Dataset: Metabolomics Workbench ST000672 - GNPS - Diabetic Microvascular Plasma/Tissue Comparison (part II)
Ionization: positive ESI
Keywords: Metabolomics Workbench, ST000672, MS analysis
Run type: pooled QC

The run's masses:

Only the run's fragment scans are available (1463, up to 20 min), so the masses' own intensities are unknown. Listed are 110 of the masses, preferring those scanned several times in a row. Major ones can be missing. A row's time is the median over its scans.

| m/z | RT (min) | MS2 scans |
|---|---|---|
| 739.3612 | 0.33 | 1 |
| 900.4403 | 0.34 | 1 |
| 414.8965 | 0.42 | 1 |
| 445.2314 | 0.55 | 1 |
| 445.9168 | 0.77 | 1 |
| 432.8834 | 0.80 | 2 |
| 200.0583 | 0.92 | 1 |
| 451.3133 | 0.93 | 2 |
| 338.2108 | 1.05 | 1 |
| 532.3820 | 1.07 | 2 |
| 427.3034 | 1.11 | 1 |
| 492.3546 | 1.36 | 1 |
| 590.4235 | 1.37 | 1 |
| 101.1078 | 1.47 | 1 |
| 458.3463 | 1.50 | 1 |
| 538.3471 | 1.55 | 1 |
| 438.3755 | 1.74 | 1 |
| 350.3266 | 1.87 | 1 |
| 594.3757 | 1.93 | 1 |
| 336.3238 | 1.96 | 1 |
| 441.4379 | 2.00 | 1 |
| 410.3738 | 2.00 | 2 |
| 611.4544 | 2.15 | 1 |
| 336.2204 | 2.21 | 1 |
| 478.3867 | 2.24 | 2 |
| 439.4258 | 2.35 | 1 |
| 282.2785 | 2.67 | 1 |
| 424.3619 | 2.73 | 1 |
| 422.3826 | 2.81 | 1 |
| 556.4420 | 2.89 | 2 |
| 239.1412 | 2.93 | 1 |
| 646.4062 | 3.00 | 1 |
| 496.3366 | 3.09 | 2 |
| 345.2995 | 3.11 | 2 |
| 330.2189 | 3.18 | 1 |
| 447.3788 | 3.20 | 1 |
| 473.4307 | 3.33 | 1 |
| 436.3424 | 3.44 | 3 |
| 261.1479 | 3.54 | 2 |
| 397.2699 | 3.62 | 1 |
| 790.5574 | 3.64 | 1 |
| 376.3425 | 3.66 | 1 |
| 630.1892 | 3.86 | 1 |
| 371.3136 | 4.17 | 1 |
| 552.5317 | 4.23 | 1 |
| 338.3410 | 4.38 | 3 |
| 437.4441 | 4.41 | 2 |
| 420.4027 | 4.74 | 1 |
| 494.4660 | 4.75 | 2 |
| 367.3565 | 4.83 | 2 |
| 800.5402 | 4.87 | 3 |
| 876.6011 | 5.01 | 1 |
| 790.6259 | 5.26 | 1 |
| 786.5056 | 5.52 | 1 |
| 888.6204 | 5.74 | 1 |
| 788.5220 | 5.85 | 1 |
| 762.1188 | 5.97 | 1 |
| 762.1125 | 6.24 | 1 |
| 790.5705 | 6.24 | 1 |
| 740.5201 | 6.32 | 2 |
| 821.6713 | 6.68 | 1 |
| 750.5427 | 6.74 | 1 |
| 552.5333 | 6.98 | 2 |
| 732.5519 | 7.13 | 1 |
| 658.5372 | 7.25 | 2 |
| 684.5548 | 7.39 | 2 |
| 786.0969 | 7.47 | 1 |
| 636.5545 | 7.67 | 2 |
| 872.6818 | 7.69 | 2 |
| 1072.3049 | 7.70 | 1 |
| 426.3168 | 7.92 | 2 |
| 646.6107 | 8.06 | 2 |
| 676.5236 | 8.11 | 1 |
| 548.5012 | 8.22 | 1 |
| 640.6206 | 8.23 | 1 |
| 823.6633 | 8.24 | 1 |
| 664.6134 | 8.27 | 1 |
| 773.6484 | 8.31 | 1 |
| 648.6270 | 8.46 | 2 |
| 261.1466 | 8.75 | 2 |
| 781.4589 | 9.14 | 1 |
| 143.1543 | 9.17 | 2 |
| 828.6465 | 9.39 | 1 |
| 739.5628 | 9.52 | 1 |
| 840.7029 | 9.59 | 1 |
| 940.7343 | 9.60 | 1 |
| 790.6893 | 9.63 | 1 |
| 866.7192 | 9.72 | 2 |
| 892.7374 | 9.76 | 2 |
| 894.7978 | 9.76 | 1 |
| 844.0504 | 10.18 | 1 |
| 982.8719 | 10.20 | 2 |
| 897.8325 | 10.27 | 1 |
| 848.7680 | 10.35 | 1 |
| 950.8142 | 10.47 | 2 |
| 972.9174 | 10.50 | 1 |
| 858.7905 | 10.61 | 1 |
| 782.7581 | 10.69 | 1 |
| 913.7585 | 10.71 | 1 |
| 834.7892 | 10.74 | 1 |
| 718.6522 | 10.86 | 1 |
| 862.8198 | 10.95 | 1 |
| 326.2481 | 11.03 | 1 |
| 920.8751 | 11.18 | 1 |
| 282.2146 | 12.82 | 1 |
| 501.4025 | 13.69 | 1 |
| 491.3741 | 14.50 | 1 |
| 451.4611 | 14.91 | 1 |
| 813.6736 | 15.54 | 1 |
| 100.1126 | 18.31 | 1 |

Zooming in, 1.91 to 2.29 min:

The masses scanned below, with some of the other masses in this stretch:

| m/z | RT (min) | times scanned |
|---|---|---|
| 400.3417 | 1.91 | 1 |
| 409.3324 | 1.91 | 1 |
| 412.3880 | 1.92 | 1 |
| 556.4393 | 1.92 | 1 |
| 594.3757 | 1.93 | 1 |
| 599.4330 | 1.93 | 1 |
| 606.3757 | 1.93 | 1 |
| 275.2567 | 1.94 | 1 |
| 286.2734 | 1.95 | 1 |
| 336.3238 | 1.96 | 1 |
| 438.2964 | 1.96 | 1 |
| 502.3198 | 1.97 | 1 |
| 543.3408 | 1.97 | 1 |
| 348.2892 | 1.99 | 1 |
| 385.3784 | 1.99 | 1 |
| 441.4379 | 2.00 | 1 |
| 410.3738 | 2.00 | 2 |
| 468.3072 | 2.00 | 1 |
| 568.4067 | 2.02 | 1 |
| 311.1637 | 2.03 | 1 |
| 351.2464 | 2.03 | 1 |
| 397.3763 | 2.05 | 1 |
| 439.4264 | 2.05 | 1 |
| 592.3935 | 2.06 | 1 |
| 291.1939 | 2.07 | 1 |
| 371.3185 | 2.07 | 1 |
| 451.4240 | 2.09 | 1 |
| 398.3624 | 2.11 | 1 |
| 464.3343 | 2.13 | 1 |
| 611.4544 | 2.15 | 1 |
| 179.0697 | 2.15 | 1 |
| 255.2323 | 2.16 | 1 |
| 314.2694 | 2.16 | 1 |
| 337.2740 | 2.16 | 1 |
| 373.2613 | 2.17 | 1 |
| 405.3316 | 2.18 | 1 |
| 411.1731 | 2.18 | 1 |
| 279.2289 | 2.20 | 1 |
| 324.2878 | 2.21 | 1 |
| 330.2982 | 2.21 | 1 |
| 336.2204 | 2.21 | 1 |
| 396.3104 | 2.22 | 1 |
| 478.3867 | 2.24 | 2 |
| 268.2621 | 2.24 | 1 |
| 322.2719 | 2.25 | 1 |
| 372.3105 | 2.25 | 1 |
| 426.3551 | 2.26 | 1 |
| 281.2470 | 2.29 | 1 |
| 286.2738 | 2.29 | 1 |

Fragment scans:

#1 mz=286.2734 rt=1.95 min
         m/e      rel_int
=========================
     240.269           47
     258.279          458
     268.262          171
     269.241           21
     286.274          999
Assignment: Best ion formula, uncertain: C17H36NO2+. This spectrum alone may not be enough to confirm it.
Fragment ions:
  m/z 240.269 C16H34N+ loss of CH2O2
  m/z 258.279 C16H36NO+ loss of CO
  m/z 286.274 precursor
Chance of each structure for C17H35NO2 [M+H]+:
  Pentadecanoyl Ethanolamide, CCCCCCCCCCCCCCC(=O)NCCO: 0.13
  N-(2-hydroxypropyl)tetradecanamide, CCCCCCCCCCCCCC(=O)NCC(C)O: 0.03
  not listed: 0.84

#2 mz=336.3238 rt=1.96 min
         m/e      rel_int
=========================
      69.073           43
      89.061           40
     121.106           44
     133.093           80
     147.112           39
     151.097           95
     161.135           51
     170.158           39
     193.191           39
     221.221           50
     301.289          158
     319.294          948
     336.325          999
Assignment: Best ion formula, uncertain: C22H42NO+.

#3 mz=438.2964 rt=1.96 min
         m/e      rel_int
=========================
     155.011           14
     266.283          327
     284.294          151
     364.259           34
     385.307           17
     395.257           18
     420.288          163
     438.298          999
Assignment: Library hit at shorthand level: LPE O-16:1 | C21H44NO6P | [M+H]+. Double-bond position and branching are not determined.
Fragment ions:
  m/z 155.011 C3H8O5P+
  m/z 266.283 C18H36N+ loss of C3H9O6P
  m/z 284.294 C18H38NO+ loss of C3H7O5P
  m/z 364.259 C18H39NO4P+ loss of C3H6O2
  m/z 420.288 C21H43NO5P+ loss of H2O
  m/z 438.298 precursor

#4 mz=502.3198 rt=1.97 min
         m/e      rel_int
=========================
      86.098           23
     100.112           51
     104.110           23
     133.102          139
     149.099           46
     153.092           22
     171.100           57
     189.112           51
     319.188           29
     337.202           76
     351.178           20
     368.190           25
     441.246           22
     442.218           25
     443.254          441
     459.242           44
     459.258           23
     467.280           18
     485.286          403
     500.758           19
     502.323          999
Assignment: Fragments with one fitting formula: 133.102 C10H13+, 100.112 C6H14N+.

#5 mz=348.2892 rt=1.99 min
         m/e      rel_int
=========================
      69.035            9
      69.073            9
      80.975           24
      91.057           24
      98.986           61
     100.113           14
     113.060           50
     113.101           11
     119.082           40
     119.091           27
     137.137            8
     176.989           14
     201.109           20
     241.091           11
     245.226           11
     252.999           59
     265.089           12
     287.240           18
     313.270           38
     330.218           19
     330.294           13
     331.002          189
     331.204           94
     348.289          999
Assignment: Best ion formula, uncertain: C22H38NO2+.

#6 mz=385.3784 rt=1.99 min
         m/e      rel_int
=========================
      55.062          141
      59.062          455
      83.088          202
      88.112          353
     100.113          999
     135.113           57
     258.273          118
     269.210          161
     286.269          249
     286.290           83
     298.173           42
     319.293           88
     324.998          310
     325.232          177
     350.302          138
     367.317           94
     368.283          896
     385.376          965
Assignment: Fragments with one fitting formula: 100.113 C6H14N+, 88.112 C5H14N+.

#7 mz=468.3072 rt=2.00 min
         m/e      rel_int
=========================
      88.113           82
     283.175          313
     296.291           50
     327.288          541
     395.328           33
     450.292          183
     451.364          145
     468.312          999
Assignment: Level 3: LPE 17:0 | C22H46NO7P | [M+H]+. The spectrum gives chain length, not branching or attachment site.
Fragment ions:
  m/z 88.113 C5H14N+
  m/z 327.288 C20H39O3+ loss of C2H8NO4P
  m/z 468.312 precursor

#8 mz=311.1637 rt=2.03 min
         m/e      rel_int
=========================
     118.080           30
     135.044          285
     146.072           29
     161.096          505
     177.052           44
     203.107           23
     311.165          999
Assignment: Avobenzone, C20H22O3, [M+H]+, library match (level 2). SMILES COc1ccc(C(=O)CC(=O)c2ccc(C(C)(C)C)cc2)cc1 Isomers are not excluded.
Fragment ions:
  m/z 135.044 C8H7O2+ methylenedioxybenzyl or methoxybenzoyl
  m/z 161.096 C11H13O+ loss of C9H10O2
  m/z 203.107 C13H15O2+ loss of C7H8O
  m/z 311.165 precursor

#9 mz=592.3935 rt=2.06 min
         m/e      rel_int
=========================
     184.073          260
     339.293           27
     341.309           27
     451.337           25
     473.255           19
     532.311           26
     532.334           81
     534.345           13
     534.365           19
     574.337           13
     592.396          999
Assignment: Tentatively the lipid PC 22:1 (C30H58NO8P, [M+H]+). This ion alone may not settle the call.
Fragment ions:
  m/z 184.073 C5H15NO4P+
  m/z 592.396 precursor

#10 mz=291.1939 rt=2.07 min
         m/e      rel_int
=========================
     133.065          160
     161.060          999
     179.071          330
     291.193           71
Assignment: Octinoxate, CCCCC(CC)COC(=O)C=Cc1ccc(OC)cc1; C18H26O3, [M+H]+. No standard was run. Likely class: Cinnamic acids and derivatives.
Fragment ions:
  m/z 133.065 C9H9O+ loss of C9H18O2
  m/z 161.060 C10H9O2+ loss of C8H18O
  m/z 179.071 C10H11O3+ loss of C8H16
  m/z 291.193 precursor
Chance of each structure for C18H26O3 [M+H]+:
  Octinoxate, CCCCC(CC)COC(=O)C=Cc1ccc(OC)cc1: 0.99
  not listed: 0.01

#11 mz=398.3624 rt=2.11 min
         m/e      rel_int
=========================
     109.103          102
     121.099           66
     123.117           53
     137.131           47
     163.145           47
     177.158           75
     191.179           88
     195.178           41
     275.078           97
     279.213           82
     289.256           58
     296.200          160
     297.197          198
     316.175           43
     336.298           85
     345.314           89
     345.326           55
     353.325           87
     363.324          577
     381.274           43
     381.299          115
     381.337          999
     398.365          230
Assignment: Candidate ion formulas, none certain: C24H48NO3+ 0.88. If right, neutral C24H47NO3, [M+H]+. Under C24H48NO3+: fragments: 381.337 C24H45O3+, 363.324 C24H43O2+, 345.314 C24H41O+, 191.179 C14H23+, 123.117 C9H15+. Neutral losses: NH3 to 381.337.

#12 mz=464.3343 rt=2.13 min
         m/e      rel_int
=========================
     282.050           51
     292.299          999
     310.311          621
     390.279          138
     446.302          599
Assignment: Candidate ion formulas, none certain: C27H46NO5+ 0.35.

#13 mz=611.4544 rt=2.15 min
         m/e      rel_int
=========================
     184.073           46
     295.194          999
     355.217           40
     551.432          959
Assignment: Candidate ion formulas, none certain: C32H69O6P2+ 0.14.

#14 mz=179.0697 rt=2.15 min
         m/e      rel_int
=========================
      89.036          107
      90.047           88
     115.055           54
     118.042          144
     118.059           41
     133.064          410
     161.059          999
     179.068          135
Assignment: Tentatively 4-Methoxycinnamic acid, COc1ccc(C=CC(=O)O)cc1 or a related isomer (C10H10O3, [M+H]+). Likely class: Cinnamic acids and derivatives.
Fragment ions:
  m/z 115.055 C9H7+ loss of CH2O2 + H2O
  m/z 118.042 C8H6O+•
  m/z 161.059 C10H9O2+ loss of H2O
Chance of each structure for C10H10O3 [M+H]+:
  4-Methoxycinnamic acid, COc1ccc(C=CC(=O)O)cc1: 0.44
  not listed: 0.56

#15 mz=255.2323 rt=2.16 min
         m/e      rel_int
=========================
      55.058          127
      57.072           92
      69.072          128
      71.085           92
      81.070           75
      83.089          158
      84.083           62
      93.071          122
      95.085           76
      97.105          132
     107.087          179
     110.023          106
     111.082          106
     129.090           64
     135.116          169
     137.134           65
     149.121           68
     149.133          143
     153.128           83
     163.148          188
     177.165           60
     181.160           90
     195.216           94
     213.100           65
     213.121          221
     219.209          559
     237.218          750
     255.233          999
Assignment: Composition C16H31O2+; not identified further. A better scan would help confirm this.

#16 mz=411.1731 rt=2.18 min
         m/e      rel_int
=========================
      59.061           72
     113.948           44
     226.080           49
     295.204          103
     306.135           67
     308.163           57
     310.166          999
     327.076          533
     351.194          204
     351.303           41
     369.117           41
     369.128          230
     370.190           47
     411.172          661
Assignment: Neutral losses: C3H6 to 369.128. Fragments with one fitting formula: 59.061 C2H7N2+.

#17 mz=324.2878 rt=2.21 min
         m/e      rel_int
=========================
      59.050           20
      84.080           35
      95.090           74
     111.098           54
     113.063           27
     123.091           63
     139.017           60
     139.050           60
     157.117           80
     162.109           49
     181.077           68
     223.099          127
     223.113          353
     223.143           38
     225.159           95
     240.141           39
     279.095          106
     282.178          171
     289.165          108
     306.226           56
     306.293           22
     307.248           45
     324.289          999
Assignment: Composition C20H38NO2+; not identified further. A better scan would help confirm this.

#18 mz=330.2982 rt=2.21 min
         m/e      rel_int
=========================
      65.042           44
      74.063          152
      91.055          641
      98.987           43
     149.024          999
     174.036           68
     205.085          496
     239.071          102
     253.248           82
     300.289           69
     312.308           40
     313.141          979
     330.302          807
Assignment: Best ion formula, uncertain: C19H40NO3+. This spectrum alone may not be enough to confirm it.

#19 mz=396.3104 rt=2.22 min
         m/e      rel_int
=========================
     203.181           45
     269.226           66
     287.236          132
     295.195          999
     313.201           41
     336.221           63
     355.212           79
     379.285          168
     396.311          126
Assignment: Composition C23H42NO4+; not identified further. Much of the strong signal is not assigned to this ion.

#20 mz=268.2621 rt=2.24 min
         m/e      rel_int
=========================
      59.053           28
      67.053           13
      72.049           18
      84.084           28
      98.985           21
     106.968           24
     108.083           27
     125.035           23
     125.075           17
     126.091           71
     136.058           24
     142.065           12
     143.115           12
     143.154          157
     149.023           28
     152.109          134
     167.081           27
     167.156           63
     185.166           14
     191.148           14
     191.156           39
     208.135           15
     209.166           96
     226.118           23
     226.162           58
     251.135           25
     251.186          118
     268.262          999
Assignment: Best ion formula, uncertain: C17H34NO+. This ion alone may not settle the call.

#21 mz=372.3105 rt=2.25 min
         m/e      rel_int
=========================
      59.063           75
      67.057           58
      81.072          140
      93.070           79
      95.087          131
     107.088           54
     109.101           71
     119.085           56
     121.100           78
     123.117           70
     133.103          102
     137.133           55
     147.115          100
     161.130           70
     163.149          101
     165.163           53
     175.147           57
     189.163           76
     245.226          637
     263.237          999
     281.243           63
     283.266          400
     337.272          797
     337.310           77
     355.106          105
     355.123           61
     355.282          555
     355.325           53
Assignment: Candidate ion formulas, none certain: C21H42NO4+ 0.90. Under C21H42NO4+: fragments: 355.282 C21H39O4+, 337.272 C21H37O3+, 263.237 C18H31O+, 245.226 C18H29+, 189.163 C14H21+, 165.163 C12H21+, 137.133 C10H17+, 123.117 C9H15+, 119.085 C9H11+, 109.101 C8H13+, 93.070 C7H9+.

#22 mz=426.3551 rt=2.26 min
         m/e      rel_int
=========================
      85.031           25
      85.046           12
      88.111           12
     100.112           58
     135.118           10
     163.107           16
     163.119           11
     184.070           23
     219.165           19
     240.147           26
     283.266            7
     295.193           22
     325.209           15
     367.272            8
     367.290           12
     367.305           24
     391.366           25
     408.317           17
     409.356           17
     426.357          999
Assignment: Fragments with one fitting formula: 163.107 C6H15N2O3+, 100.112 C6H14N+.

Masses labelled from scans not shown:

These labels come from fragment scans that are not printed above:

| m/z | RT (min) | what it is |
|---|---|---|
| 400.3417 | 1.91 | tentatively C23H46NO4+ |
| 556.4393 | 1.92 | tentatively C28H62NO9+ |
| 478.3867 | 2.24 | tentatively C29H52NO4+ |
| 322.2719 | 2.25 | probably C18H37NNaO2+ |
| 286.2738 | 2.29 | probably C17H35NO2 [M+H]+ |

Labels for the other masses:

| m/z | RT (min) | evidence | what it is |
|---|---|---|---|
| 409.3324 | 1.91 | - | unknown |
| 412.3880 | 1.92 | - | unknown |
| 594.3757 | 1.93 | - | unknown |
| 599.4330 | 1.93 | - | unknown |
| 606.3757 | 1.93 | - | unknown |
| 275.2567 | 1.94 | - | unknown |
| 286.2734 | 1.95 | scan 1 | tentatively C17H36NO2+ |
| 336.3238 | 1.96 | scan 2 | tentatively C22H42NO+ |
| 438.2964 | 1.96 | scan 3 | putatively LPE O-16:1, C21H44NO6P [M+H]+ |
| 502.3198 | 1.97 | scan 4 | unknown |
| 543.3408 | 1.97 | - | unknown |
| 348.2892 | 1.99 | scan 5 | tentatively C22H38NO2+ |
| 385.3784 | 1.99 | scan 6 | unknown |
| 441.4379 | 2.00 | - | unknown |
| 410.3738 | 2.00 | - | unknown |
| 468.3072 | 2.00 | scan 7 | LPE 17:0, C22H46NO7P [M+H]+ |
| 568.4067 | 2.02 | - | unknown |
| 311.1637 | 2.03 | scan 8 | putatively Avobenzone, C20H22O3 [M+H]+ |
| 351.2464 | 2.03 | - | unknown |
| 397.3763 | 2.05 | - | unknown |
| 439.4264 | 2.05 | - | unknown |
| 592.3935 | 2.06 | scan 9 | tentatively PC 22:1, C30H58NO8P [M+H]+ |
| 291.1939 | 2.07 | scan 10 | Octinoxate, C18H26O3 [M+H]+, usually a lab contaminant |
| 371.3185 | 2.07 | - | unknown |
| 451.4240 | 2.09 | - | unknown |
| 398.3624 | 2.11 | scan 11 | unknown |
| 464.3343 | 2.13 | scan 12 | unknown |
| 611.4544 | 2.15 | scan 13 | unknown |
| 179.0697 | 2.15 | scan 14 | tentatively 4-Methoxycinnamic acid or an isomer, C10H10O3 [M+H]+ |
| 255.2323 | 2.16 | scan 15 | probably C16H31O2+ |
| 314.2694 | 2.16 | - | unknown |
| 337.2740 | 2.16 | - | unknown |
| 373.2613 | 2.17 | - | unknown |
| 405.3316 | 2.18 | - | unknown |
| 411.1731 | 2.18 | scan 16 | unknown |
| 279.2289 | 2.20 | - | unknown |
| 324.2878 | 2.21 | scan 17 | probably C20H38NO2+ |
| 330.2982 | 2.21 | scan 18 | tentatively C19H40NO3+ |
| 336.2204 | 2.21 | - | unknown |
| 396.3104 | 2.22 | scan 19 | probably C23H42NO4+ (the spectrum may be mixed) |
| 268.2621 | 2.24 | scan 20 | tentatively C17H34NO+ |
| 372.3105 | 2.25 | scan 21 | unknown |
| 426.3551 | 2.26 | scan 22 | unknown |
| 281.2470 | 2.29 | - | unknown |